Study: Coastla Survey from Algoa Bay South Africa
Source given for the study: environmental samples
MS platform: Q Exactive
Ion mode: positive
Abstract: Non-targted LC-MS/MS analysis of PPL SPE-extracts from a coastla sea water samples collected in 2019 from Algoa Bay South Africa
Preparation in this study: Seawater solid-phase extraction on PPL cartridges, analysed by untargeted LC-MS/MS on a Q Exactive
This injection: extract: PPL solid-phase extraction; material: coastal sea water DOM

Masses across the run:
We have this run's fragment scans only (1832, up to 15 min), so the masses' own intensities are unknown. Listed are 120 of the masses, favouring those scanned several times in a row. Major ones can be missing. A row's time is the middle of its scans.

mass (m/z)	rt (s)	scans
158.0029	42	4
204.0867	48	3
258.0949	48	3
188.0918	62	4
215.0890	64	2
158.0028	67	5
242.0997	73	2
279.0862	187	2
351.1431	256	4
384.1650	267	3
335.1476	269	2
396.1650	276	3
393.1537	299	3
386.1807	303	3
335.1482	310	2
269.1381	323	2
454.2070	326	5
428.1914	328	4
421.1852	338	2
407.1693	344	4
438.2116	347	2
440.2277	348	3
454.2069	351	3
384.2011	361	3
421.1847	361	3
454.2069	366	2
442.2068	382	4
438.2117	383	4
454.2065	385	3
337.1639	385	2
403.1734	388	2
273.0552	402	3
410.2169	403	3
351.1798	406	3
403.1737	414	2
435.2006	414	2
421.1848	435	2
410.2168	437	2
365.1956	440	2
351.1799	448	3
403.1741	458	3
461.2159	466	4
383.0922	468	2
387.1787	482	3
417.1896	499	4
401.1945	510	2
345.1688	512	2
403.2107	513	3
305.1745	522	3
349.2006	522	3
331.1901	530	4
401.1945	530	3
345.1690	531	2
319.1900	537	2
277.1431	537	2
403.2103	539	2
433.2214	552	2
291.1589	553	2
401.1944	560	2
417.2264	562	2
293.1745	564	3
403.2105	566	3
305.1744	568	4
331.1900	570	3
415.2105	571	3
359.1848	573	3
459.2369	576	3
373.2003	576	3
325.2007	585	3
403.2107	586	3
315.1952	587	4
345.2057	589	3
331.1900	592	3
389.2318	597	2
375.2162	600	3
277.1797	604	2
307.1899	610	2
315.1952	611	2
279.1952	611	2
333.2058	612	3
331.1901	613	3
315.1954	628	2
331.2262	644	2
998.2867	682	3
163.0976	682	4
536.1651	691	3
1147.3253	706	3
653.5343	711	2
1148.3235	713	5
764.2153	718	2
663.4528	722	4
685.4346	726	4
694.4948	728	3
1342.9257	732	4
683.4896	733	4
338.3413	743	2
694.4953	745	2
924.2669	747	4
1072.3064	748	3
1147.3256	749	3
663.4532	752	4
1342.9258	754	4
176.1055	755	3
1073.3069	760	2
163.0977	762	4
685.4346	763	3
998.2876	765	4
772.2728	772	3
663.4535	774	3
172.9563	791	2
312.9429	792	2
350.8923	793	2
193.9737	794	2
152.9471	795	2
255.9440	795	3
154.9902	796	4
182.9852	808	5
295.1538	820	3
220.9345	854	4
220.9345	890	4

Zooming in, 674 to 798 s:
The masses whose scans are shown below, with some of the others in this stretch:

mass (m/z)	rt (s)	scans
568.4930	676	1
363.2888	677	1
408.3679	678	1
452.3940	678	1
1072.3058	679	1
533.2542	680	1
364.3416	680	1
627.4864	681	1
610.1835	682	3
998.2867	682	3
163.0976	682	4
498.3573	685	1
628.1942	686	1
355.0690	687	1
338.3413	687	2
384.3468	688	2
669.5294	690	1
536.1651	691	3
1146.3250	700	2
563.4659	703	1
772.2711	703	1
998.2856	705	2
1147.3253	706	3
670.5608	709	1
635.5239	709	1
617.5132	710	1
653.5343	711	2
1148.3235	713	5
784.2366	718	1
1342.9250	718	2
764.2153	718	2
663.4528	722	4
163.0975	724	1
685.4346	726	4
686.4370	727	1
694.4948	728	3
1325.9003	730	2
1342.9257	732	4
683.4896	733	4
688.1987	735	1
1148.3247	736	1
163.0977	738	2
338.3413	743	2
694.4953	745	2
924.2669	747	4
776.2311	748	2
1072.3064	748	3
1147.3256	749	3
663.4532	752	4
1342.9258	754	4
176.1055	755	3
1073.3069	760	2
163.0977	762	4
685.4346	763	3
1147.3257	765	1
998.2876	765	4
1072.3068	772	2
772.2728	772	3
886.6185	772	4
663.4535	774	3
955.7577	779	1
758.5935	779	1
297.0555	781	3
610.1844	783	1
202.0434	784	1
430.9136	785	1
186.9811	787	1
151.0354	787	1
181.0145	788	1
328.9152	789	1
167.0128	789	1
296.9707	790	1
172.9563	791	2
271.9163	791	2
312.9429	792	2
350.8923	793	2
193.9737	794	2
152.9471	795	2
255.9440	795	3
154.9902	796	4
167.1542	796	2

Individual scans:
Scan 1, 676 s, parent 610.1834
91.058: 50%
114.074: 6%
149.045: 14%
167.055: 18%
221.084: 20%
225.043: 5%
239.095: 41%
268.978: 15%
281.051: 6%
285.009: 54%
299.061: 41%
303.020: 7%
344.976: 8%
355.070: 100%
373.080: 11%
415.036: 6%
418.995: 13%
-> Likely siloxane background ion.

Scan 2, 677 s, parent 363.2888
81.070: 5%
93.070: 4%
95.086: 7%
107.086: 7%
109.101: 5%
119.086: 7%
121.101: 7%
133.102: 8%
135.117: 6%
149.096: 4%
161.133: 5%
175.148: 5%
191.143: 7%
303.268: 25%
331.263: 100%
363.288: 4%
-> Composition C23H39O3+; not identified further.
Assigned peaks: m/z 81.070 C6H9+ | m/z 93.070 C7H9+ | m/z 95.086 C7H11+ | m/z 107.086 C8H11+ | m/z 109.101 C8H13+ | m/z 119.086 C9H11+ | m/z 135.117 C10H15+ | m/z 149.096 C10H13O+ | m/z 161.133 C12H17+ | m/z 175.148 C13H19+ (C10H20O3 lost) | m/z 191.143 C13H19O+ (C10H20O2 lost) | m/z 303.268 C21H35O+ (C2H4O2 lost) | m/z 331.263 C22H35O2+ (CH4O lost) | m/z 363.288 C23H39O3+ (precursor)

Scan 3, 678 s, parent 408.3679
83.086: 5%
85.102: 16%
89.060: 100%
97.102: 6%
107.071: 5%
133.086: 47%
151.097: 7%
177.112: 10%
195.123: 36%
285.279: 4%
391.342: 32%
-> Tentatively 2-[2-[2-(2-tetradecoxyethoxy)ethoxy]ethoxy]ethanol, CCCCCCCCCCCCCCOCCOCCOCCOCCO or a related isomer (C22H46O5, [M+NH4]+). Class: Organooxygen compounds.
Assigned peaks: m/z 83.086 C6H11+ | m/z 85.102 C6H13+ | m/z 97.102 C7H13+ | m/z 107.071 C4H11O3+ | m/z 151.097 C6H15O4+ | m/z 195.123 C8H19O5+ | m/z 391.342 C22H47O5+ (NH3 lost)

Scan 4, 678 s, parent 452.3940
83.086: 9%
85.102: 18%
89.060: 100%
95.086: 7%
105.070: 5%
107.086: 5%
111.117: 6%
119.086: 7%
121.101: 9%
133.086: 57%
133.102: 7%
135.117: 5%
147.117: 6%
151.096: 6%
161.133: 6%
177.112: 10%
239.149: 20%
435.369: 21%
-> Tentatively CCCCCCCCCCCCCCOCCOCCOCCOCCOCCO or a related isomer (C24H50O6, [M+NH4]+). Class: Organooxygen compounds.
Ranked candidates for C24H50O6 [M+NH4]+: CCCCCCCCCCCCCCOCCOCCOCCOCCOCCO, p=0.22 | something else, p=0.78
Assigned peaks: m/z 83.086 C6H11+ | m/z 85.102 C6H13+ | m/z 95.086 C7H11+ | m/z 105.070 C8H9+ | m/z 107.086 C8H11+ | m/z 111.117 C8H15+ | m/z 119.086 C9H11+ | m/z 135.117 C10H15+ | m/z 147.117 C11H15+ | m/z 151.096 C6H15O4+ | m/z 161.133 C12H17+ | m/z 239.149 C10H23O6+ | m/z 435.369 C24H51O6+ (NH3 lost)

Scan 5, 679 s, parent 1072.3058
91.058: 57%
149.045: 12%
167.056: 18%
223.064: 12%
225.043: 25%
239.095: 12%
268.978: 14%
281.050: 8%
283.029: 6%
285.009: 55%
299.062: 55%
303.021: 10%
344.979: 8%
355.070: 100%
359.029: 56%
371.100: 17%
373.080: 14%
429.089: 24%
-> Likely siloxane background ion.

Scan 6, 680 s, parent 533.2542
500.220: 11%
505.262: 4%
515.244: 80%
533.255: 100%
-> Ion C33H33N4O3+, likely [M+H]+ of C33H32N4O3; structure open. Class: Tetrapyrroles and derivatives.
Assigned peaks: m/z 500.220 C32H28N4O2+• | m/z 505.262 C32H33N4O2+ (CO lost) | m/z 515.244 C33H31N4O2+ (H2O lost) | m/z 533.255 C33H33N4O3+ (precursor)

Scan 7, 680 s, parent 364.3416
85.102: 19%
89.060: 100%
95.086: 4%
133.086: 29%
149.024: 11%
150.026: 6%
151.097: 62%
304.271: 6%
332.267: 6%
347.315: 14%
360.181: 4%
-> Tentatively 2-[2-(2-tetradecoxyethoxy)ethoxy]ethanol, CCCCCCCCCCCCCCOCCOCCOCCO or a related isomer (C20H42O4, [M+NH4]+). Class: Organooxygen compounds.
Assigned peaks: m/z 85.102 C6H13+ | m/z 95.086 C7H11+ | m/z 151.097 C6H15O4+ | m/z 347.315 C20H43O4+ (NH3 lost)

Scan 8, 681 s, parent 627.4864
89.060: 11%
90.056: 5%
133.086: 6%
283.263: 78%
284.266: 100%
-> Likely siloxane background ion. This scan alone may not settle the call.

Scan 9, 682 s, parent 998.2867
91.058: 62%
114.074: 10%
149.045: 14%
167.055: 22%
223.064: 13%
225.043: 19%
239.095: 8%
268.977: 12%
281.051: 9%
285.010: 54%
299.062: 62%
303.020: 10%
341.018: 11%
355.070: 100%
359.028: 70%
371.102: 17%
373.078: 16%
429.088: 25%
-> Likely siloxane background ion.

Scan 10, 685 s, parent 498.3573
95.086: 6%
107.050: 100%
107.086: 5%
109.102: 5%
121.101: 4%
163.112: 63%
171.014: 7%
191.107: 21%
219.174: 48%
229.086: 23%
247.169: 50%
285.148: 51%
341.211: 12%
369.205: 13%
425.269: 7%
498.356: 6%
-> Composition C31H48NO4+; not identified further.
Assigned peaks: m/z 95.086 C7H11+ | m/z 107.050 C7H7O+ | m/z 107.086 C8H11+ | m/z 109.102 C8H13+ | m/z 163.112 C11H15O+ | m/z 191.107 C12H15O2+ | m/z 219.174 C15H23O+ | m/z 229.086 C14H13O3+ | m/z 247.169 C16H23O2+ | m/z 285.148 C18H21O3+ | m/z 341.211 C22H29O3+ (C9H19NO lost) | m/z 369.205 C23H29O4+ (C8H19N lost) | m/z 425.269 C27H37O4+ (C4H11N lost) | m/z 498.356 C31H48NO4+ (precursor)

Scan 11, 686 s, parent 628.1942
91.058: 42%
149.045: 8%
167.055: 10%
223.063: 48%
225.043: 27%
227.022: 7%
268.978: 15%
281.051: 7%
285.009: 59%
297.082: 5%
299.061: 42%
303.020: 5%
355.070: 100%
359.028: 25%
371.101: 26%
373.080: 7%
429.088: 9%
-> Likely siloxane background ion.

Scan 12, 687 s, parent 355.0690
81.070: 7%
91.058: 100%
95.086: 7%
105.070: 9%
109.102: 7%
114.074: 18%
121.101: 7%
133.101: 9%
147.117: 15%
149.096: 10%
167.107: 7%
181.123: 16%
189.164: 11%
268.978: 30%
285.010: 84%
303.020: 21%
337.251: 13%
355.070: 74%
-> Low-mass fragments fit 167.107 C10H15O2+, 149.096 C10H13O+, 147.117 C11H15+, 109.102 C8H13+, 105.070 C8H9+, 95.086 C7H11+, 81.070 C6H9+.

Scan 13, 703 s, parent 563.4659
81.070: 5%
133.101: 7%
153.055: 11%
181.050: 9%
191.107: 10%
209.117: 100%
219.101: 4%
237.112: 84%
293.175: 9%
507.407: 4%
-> Ion C35H63O5+, likely [M+H]+ of C35H62O5; structure open.
Assigned peaks: m/z 81.070 C6H9+ | m/z 153.055 C8H9O3+ | m/z 181.050 C9H9O4+ | m/z 191.107 C12H15O2+ | m/z 209.117 C12H17O3+ | m/z 219.101 C13H15O3+ | m/z 237.112 C13H17O4+ | m/z 293.175 C17H25O4+ | m/z 507.407 C31H55O5+ (C4H8 lost)

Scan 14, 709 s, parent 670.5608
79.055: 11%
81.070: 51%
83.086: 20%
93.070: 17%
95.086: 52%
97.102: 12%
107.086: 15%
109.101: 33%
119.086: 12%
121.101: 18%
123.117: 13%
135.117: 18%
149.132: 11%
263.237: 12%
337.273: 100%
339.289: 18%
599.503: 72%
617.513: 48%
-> [M+H]+ of DGTS 29:0, C39H75NO7 (rule-based lipid annotation). Only the total of carbons and double bonds is known.
Assigned peaks: m/z 79.055 C6H7+ | m/z 81.070 C6H9+ | m/z 83.086 C6H11+ | m/z 93.070 C7H9+ | m/z 95.086 C7H11+ | m/z 97.102 C7H13+ | m/z 107.086 C8H11+ | m/z 109.101 C8H13+ | m/z 119.086 C9H11+ | m/z 123.117 C9H15+ | m/z 135.117 C10H15+ | m/z 149.132 C11H17+ | m/z 263.237 C18H31O+ | m/z 337.273 C21H37O3+ | m/z 339.289 C21H39O3+ | m/z 599.503 C39H67O4+ | m/z 617.513 C39H69O5+ (2 H2O + NH3 lost)

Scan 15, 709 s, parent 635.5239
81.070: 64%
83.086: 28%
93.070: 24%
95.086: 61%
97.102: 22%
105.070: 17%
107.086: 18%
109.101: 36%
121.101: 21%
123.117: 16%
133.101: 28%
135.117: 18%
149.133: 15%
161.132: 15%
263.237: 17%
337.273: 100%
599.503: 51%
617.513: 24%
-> Ion C39H71O6+, likely [M+H]+ of C39H70O6; structure open. Class: Fatty Acyls.
Assigned peaks: m/z 81.070 C6H9+ | m/z 83.086 C6H11+ | m/z 93.070 C7H9+ | m/z 95.086 C7H11+ | m/z 97.102 C7H13+ | m/z 105.070 C8H9+ | m/z 107.086 C8H11+ | m/z 109.101 C8H13+ | m/z 123.117 C9H15+ | m/z 135.117 C10H15+ | m/z 149.133 C11H17+ | m/z 161.132 C12H17+ | m/z 263.237 C18H31O+ | m/z 337.273 C21H37O3+ | m/z 599.503 C39H67O4+ (2 H2O lost) | m/z 617.513 C39H69O5+ (H2O lost)

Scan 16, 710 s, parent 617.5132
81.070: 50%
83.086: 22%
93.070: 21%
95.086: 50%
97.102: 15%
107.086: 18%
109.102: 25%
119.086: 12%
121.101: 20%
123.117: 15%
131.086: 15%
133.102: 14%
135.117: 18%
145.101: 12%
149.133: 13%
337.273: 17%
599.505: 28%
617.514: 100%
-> Elutes with scan 15, and together they fit one molecule, C39H70O6, as [M+H]+ there and [M+H-H2O]+ here. The ion is then C39H69O5+.
Assigned peaks: m/z 81.070 C6H9+ | m/z 83.086 C6H11+ | m/z 93.070 C7H9+ | m/z 95.086 C7H11+ | m/z 97.102 C7H13+ | m/z 107.086 C8H11+ | m/z 109.102 C8H13+ | m/z 119.086 C9H11+ | m/z 123.117 C9H15+ | m/z 131.086 C10H11+ | m/z 135.117 C10H15+ | m/z 149.133 C11H17+ | m/z 599.505 C39H67O4+ (H2O lost) | m/z 617.514 C39H69O5+ (precursor)

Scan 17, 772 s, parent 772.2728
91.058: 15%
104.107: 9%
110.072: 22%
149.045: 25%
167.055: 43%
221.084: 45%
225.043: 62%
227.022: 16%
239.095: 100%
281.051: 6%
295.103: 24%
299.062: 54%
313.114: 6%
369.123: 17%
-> Likely siloxane background ion.

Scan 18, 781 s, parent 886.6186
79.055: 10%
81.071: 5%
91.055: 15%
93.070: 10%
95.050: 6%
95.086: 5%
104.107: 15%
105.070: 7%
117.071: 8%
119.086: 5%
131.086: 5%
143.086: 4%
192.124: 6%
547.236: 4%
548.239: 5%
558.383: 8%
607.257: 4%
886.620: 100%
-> Ion formula probably C55H84NO8+.
Assigned peaks: m/z 79.055 C6H7+ | m/z 81.071 C6H9+ | m/z 91.055 C7H7+ | m/z 93.070 C7H9+ | m/z 95.050 C6H7O+ | m/z 95.086 C7H11+ | m/z 104.107 C5H14NO+ | m/z 105.070 C8H9+ | m/z 117.071 C9H9+ | m/z 119.086 C9H11+ | m/z 131.086 C10H11+ | m/z 143.086 C11H11+ | m/z 192.124 C8H18NO4+ | m/z 886.620 C55H84NO8+ (precursor)

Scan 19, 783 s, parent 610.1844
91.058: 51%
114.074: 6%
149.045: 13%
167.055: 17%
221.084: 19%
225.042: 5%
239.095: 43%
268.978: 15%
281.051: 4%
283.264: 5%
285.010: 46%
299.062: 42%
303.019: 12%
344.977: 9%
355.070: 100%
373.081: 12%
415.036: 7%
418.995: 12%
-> Likely siloxane background ion.

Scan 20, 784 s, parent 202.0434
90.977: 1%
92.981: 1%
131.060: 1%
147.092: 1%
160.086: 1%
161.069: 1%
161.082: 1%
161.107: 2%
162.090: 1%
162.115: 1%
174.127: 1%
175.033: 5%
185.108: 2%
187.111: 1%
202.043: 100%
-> Composition C10H8N3S+; not identified further. This scan alone may not settle the call.

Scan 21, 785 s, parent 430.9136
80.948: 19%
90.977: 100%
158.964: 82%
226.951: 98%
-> Likely salt cluster ion.

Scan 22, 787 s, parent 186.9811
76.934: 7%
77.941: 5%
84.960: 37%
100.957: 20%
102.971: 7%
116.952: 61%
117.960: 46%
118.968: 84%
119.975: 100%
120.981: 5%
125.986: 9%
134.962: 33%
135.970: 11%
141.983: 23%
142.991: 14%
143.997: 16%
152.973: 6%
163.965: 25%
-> Likely inorganic or metal-containing ion.

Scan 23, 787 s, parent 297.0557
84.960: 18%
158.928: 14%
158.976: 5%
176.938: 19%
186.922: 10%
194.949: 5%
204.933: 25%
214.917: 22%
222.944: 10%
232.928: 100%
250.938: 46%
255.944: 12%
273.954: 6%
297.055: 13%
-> Composition C14H15Cl2N2O+; not identified further. Much of the strong signal is not assigned to this ion.

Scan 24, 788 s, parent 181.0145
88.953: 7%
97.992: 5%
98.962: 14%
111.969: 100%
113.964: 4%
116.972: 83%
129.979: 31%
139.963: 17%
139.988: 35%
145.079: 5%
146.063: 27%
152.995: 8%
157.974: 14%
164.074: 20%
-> Likely inorganic or metal-containing ion.

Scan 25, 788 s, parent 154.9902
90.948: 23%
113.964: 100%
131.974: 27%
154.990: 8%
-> Likely inorganic or metal-containing ion.

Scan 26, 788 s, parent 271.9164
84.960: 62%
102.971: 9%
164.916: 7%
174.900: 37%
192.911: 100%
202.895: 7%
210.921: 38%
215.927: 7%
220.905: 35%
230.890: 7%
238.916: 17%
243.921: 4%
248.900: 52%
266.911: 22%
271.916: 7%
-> Likely inorganic or metal-containing ion.

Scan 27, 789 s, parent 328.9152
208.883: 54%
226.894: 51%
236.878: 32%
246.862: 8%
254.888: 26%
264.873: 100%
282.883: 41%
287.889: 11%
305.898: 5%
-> Likely inorganic or metal-containing ion.

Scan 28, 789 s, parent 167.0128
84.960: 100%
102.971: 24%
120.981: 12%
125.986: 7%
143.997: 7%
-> Likely inorganic or metal-containing ion.

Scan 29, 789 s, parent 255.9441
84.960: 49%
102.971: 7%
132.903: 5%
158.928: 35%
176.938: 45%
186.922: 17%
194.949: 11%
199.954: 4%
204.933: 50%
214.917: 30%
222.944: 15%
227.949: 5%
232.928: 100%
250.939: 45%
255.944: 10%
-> Likely inorganic or metal-containing ion.

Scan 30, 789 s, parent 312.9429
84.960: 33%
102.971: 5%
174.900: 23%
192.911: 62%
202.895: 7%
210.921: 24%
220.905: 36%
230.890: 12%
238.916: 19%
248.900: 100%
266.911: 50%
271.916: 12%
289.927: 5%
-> Likely inorganic or metal-containing ion.

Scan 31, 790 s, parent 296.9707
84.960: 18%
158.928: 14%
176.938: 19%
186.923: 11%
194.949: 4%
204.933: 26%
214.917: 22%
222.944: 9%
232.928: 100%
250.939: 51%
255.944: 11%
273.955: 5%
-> Likely inorganic or metal-containing ion.

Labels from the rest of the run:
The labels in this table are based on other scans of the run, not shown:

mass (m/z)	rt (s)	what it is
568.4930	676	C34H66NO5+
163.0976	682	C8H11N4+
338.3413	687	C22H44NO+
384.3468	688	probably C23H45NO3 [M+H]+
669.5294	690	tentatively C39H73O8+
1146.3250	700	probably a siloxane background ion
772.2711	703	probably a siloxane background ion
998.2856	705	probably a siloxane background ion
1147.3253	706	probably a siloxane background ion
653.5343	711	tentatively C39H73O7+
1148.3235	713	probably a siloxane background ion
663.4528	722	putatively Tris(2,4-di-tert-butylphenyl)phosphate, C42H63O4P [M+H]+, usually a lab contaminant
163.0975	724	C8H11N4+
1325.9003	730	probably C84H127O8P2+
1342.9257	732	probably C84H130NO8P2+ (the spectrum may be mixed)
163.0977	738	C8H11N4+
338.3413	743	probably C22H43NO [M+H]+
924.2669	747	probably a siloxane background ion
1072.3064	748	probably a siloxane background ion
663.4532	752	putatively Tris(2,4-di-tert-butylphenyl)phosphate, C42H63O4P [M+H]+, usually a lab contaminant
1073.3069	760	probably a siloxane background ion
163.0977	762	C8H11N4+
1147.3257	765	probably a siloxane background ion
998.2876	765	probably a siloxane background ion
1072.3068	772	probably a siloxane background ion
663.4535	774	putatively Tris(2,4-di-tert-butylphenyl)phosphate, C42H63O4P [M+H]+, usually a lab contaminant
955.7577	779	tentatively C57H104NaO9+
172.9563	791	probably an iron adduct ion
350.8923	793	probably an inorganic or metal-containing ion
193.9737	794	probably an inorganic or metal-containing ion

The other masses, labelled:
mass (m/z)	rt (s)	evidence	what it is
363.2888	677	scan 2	C23H39O3+
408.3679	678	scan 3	tentatively 2-[2-[2-(2-tetradecoxyethoxy)ethoxy]ethoxy]ethanol or an isomer, C22H46O5 [M+NH4]+, usually a lab contaminant
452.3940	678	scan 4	tentatively CCCCCCCCCCCCCCOCCOCCOCCOCCOCCO or an isomer, C24H50O6 [M+NH4]+, usually a lab contaminant
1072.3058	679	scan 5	probably a siloxane background ion
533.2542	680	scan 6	probably C33H32N4O3 [M+H]+
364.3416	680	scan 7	tentatively 2-[2-(2-tetradecoxyethoxy)ethoxy]ethanol or an isomer, C20H42O4 [M+NH4]+, usually a lab contaminant
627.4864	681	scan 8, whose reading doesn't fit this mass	unknown
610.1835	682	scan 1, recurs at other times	probably a siloxane background ion (perhaps background, or a peak's tail)
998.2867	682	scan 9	probably a siloxane background ion
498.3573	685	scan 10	C31H48NO4+
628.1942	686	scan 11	probably a siloxane background ion
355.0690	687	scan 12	unknown
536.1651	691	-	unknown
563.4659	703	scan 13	probably C35H62O5 [M+H]+
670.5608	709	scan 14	DGTS 29:0, C39H75NO7 [M+H]+
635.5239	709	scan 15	probably C39H70O6 [M+H]+
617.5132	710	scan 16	tentatively C39H69O5+
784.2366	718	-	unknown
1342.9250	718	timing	probably [2M+NH4]+ of the molecule that gives 663.4528 (putatively Tris(2,4-di-tert-butylphenyl)phosphate), usually a lab contaminant
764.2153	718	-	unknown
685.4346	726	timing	probably [M+Na]+ of the molecule that gives 663.4528 (putatively Tris(2,4-di-tert-butylphenyl)phosphate), usually a lab contaminant
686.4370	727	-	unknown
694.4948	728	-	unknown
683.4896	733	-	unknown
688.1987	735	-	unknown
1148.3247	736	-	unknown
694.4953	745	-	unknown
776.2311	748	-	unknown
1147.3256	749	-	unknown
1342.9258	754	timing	probably [2M+NH4]+ of the molecule that gives 663.4532 (putatively Tris(2,4-di-tert-butylphenyl)phosphate), usually a lab contaminant
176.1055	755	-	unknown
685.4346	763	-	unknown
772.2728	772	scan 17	probably a siloxane background ion
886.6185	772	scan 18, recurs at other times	tentatively C55H84NO8+ (perhaps background, or a peak's tail)
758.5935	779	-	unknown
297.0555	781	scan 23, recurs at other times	probably C14H15Cl2N2O+ (the spectrum may be mixed) (perhaps background, or a peak's tail)
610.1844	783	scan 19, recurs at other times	probably a siloxane background ion (perhaps background, or a peak's tail)
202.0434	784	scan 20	probably C10H8N3S+
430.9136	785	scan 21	probably a salt cluster ion
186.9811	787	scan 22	probably an inorganic or metal-containing ion
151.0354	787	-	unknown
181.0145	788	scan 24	probably an inorganic or metal-containing ion
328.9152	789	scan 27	probably an inorganic or metal-containing ion
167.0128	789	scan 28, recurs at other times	probably an inorganic or metal-containing ion (perhaps background, or a peak's tail)
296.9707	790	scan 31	probably an inorganic or metal-containing ion
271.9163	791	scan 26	probably an inorganic or metal-containing ion
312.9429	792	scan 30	probably an inorganic or metal-containing ion
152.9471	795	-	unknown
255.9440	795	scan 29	probably an inorganic or metal-containing ion
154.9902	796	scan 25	probably an inorganic or metal-containing ion
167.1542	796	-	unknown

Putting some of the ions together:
- At 722 s, 3 masses probably come from one molecule, putatively Tris(2,4-di-tert-butylphenyl)phosphate (C42H63O4P), usually a lab contaminant: 663.4528 [M+H]+, 685.4346 [M+Na]+ and 1342.9250 [2M+NH4]+.
- At 752 s, 2 masses probably come from one molecule, putatively Tris(2,4-di-tert-butylphenyl)phosphate (C42H63O4P), usually a lab contaminant: 663.4532 [M+H]+ and 1342.9258 [2M+NH4]+.